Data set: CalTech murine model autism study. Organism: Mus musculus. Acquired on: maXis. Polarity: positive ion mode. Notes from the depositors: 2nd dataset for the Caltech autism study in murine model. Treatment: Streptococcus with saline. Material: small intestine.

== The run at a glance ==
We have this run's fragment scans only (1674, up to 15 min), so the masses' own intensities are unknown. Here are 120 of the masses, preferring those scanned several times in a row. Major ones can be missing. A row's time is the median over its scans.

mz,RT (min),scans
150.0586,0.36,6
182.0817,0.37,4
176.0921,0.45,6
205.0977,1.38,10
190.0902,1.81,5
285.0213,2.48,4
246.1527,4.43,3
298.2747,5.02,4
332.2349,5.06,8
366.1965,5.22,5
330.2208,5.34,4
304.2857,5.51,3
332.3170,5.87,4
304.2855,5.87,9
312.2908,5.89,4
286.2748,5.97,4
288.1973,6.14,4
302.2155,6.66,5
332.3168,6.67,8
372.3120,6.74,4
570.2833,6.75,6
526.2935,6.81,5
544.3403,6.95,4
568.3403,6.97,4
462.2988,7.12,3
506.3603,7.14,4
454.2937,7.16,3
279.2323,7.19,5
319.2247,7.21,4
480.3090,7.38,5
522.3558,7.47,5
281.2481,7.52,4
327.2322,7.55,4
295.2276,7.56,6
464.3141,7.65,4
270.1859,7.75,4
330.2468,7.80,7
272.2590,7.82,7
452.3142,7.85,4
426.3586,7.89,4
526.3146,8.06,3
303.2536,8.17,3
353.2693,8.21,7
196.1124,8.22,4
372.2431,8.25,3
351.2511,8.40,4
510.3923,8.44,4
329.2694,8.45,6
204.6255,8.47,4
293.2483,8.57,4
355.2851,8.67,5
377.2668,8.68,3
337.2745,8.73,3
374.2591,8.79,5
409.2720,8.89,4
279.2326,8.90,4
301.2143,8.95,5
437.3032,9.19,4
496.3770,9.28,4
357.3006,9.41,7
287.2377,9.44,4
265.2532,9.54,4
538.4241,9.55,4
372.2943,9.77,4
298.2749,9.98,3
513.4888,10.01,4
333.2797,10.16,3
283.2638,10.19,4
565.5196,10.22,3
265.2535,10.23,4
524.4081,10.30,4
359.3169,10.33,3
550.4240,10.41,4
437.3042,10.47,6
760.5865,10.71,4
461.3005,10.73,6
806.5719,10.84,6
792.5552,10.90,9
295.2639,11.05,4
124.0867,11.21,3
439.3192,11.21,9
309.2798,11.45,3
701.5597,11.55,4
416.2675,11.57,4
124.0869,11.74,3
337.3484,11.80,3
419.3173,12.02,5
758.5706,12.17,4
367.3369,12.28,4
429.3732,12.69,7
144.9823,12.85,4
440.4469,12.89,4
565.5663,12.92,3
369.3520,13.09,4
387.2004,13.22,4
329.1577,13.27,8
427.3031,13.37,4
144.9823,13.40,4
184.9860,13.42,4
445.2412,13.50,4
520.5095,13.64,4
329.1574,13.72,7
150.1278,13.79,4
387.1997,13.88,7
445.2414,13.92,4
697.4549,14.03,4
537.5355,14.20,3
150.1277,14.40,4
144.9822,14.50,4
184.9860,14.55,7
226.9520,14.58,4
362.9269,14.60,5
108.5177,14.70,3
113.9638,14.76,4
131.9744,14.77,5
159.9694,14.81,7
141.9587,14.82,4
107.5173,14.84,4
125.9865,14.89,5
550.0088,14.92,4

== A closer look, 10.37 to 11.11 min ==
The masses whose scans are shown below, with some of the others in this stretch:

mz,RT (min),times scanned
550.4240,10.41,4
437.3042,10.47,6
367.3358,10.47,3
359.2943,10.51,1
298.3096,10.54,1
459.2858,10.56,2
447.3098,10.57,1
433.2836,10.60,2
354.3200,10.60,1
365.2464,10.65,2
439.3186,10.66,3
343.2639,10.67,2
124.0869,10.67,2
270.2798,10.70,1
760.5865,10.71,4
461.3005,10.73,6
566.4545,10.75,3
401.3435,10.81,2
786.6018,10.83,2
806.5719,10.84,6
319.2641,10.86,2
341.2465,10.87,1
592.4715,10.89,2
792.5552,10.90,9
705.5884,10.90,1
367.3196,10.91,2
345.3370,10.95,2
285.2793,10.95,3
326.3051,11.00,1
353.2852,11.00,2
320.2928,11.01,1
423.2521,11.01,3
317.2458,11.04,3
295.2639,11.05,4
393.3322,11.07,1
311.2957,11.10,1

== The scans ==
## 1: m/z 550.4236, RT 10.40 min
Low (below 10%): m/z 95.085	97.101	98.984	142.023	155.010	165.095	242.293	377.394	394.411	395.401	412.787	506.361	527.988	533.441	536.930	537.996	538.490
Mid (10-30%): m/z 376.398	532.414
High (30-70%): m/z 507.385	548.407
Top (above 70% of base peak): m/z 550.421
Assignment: Tentative composition C29H61NO6P+.

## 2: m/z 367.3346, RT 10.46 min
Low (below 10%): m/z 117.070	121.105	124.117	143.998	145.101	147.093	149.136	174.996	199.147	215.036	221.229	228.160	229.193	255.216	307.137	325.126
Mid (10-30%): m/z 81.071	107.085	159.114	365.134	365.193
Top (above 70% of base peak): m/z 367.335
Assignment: Tentative composition C27H43+. A better scan would help confirm this.

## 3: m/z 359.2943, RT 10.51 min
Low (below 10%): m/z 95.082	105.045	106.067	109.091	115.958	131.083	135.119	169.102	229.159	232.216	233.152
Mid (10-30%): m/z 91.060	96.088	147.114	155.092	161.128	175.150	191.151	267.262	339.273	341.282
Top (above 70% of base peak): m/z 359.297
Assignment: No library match. No formula scored well. Small ions: 155.092 C6H11N4O+, 105.045 C6H5N2+.

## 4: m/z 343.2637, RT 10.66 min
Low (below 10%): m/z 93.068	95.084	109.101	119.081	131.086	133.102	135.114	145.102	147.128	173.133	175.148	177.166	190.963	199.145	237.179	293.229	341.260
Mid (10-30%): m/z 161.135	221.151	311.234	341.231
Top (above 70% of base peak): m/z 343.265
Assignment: Tentative composition C23H35O2+.

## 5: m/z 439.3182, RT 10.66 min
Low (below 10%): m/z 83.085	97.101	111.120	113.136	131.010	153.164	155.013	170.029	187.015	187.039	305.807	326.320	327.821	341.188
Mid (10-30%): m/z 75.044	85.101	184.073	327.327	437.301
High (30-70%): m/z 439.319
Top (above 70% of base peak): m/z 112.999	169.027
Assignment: Ion C22H48O6P+, likely [M+H]+ of C22H47O6P; structure open. Likely class: Glycerophospholipids.
Annotated peaks: 439.319 = C22H48O6P+ precursor | 327.327 = C21H43O2+ (loss of CH5O4P) | 169.027 = C4H10O5P+ | 153.164 = C11H21+ | 131.010 = CH8O5P+ | 112.999 = CH6O4P+ | 97.101 = C7H13+ | 85.101 = C6H13+ | 83.085 = C6H11+ | 75.044 = C3H7O2+
Candidates for C22H47O6P [M+H]+, with the chance of each: mLPA(O-18:0), CCCCCCCCCCCCCCCCCCOCC(O)COP(=O)(O)OC 49% | none of these 51%

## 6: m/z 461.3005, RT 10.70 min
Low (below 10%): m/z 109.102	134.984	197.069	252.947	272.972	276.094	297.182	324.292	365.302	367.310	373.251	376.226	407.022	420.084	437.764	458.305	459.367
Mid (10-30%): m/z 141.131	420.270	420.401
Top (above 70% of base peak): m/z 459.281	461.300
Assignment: Elutes with scan 5, and together they fit one molecule, C22H47O6P, as [M+H]+ there and [M+Na]+ here. That would make the ion C22H47NaO6P+.

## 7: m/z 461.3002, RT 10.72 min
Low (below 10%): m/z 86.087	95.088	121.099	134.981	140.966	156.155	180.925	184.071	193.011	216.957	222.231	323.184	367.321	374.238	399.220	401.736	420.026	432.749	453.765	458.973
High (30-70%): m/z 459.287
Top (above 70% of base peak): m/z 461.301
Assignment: Appears at about the same time as scan 5, and the two masses fit one molecule, C22H47O6P, as [M+H]+ there and [M+Na]+ here. So this ion is probably C22H47NaO6P+.

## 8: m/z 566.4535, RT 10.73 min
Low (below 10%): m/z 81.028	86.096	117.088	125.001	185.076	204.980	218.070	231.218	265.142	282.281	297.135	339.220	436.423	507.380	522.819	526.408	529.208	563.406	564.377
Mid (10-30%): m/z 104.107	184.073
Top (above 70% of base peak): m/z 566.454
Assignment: A weak lead: LPC O-22:0, C30H64NO6P, [M+H]+.
Annotated peaks: 566.454 = C30H65NO6P+ precursor | 507.380 = C27H56O6P+ (loss of C3H9N) | 184.073 = C5H15NO4P+ | 104.107 = C5H14NO+ | 86.096 = C5H12N+

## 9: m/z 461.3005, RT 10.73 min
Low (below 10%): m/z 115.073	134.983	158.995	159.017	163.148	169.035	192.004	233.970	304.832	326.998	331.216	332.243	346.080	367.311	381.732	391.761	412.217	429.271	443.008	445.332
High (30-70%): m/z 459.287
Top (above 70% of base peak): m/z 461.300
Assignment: Comes out with scan 5, and the two masses fit one molecule, C22H47O6P, as [M+H]+ there and [M+Na]+ here. The ion is then C22H47NaO6P+.

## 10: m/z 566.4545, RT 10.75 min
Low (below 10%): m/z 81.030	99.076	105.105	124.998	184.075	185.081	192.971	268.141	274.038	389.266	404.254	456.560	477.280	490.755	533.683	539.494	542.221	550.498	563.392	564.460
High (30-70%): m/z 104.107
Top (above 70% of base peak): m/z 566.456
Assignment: Likely the lipid LPC O-22:0 (C30H64NO6P, [M+H]+).
Annotated peaks: 566.456 = C30H65NO6P+ precursor | 104.107 = C5H14NO+

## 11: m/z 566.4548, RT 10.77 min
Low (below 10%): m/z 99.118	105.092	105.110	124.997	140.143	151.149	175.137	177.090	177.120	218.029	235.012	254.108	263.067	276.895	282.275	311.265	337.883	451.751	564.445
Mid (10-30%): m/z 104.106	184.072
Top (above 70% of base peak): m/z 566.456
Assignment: Likely the lipid LPC O-22:0 (C30H64NO6P, [M+H]+).
Annotated peaks: 566.456 = C30H65NO6P+ precursor | 177.090 = C11H13O2+ | 140.143 = C9H18N+ | 104.106 = C5H14NO+

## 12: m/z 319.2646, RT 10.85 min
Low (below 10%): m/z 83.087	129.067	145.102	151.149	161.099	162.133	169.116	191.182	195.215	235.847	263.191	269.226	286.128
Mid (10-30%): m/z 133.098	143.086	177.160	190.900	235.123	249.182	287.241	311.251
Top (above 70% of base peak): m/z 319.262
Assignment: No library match. No formula scored well.

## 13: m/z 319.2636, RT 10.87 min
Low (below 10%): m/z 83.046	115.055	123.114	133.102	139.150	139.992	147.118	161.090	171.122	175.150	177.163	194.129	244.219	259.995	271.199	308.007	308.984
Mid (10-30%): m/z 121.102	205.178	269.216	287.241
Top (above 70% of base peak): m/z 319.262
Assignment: Tentative composition C21H35O2+.

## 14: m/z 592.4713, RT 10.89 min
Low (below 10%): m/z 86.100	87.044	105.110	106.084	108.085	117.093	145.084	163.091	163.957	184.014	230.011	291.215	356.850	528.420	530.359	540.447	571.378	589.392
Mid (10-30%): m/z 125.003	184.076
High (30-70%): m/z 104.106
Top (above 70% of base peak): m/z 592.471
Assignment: A weak lead: LPC O-24:1, C32H66NO6P, [M+H]+.

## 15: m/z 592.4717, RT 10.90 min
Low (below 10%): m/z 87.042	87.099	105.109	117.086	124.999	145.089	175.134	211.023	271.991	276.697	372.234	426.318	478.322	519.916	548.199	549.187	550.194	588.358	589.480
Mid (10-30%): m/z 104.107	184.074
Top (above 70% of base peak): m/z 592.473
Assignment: A weak lead: LPC O-24:1, C32H66NO6P, [M+H]+.

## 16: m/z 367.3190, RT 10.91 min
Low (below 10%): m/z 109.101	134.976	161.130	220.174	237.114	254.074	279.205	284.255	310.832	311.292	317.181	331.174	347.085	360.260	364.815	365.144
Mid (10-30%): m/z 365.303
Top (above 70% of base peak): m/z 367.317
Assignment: Tentative composition C21H44NaO3+. A better scan would help confirm this.

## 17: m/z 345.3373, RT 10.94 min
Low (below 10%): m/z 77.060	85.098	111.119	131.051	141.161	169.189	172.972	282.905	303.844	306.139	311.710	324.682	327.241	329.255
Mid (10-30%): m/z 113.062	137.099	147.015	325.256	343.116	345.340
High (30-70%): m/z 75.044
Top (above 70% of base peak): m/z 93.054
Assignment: A weak lead: MG O-18:0, C21H44O3, [M+H]+.
Annotated peaks: 345.340 = C21H45O3+ precursor | 93.054 = C3H9O3+ | 77.060 = C3H9O2+ | 75.044 = C3H7O2+

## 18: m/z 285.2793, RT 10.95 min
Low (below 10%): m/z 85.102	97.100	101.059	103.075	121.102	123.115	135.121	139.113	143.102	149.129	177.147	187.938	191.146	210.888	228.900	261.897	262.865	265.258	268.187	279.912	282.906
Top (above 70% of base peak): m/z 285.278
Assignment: Tentative composition C18H37O2+.

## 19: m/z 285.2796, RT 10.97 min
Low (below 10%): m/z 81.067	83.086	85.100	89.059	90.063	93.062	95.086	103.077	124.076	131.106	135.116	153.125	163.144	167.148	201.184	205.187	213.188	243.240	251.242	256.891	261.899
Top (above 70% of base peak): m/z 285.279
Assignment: Ion formula C18H37O2+; adduct and structure open.

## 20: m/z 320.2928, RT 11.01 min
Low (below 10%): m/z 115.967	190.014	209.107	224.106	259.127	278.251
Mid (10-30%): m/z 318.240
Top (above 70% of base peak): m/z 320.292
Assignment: Tentative composition C19H39NNaO+. Another ion of the same compound would help confirm this.

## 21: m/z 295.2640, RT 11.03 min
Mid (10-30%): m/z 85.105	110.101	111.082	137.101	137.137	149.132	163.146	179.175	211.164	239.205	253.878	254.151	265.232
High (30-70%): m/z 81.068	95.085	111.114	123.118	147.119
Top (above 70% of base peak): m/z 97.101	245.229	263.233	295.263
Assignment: Ion formula C19H35O2+; adduct and structure open. Much of the strong signal is not assigned to this ion.

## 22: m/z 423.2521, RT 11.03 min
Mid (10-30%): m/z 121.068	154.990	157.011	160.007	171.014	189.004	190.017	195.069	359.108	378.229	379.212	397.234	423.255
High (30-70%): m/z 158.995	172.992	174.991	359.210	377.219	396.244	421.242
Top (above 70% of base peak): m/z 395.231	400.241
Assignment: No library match. No formula scored well. Precursor loses CH3NO to 378.229.

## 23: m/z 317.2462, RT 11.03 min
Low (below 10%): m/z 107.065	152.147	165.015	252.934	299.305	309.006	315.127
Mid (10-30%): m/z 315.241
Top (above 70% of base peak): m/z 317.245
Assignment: Ion formula C19H34NaO2+; adduct and structure open. Another ion of the same compound would help confirm this.

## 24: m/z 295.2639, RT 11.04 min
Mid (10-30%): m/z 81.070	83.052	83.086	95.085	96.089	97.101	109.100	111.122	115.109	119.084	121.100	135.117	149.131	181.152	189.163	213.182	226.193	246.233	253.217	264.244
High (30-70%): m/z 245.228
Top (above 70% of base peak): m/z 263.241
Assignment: Ion formula C19H35O2+; adduct and structure open.

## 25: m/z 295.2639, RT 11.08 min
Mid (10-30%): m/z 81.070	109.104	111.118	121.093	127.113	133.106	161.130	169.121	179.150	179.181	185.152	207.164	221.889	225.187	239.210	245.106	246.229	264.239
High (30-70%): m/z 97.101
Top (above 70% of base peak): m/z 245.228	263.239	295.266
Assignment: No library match. No formula scored well. Small ions: 97.101 C7H13+, 81.070 C6H9+.

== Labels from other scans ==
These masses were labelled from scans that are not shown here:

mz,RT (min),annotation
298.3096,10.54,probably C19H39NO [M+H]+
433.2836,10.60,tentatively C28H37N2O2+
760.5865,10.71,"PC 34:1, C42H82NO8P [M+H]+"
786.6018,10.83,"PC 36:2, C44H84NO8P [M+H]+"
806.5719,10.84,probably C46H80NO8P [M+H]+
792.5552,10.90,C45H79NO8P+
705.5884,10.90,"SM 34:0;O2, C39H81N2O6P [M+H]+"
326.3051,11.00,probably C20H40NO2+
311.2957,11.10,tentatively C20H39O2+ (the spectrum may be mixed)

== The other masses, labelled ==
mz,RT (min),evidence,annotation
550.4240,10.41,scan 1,tentatively C29H61NO6P+
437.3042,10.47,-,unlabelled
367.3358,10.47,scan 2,tentatively C27H43+
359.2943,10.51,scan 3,unlabelled
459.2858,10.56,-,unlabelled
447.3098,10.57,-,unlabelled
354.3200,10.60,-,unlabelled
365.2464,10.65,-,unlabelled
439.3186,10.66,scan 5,probably C22H47O6P [M+H]+
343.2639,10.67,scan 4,tentatively C23H35O2+
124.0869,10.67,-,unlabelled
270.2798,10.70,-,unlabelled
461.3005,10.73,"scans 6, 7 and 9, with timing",probably [M+Na]+ of the molecule that gives 439.3186 (C22H47O6P)
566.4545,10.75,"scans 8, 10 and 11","likely LPC O-22:0, C30H64NO6P [M+H]+"
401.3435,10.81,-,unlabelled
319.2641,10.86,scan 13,tentatively C21H35O2+
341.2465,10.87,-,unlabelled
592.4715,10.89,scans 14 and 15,"tentatively LPC O-24:1, C32H66NO6P [M+H]+"
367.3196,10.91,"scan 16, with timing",probably [M+Na]+ of the molecule that gives 345.3370 (tentatively MG O-18:0)
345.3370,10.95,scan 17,"tentatively MG O-18:0, C21H44O3 [M+H]+"
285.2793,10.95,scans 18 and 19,tentatively C18H37O2+
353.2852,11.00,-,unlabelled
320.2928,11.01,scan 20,tentatively C19H39NNaO+
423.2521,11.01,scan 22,unlabelled
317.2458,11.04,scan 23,probably C19H34NaO2+
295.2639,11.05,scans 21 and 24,probably C19H35O2+ (the spectrum may be mixed)
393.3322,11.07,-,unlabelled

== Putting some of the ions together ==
- At 10.66 min, 2 masses probably come from one molecule, C22H47O6P: 439.3186 [M+H]+ and 461.3005 [M+Na]+.
- At 10.95 min, 2 masses probably come from one molecule, tentatively MG O-18:0 (C21H44O3): 345.3370 [M+H]+ and 367.3196 [M+Na]+.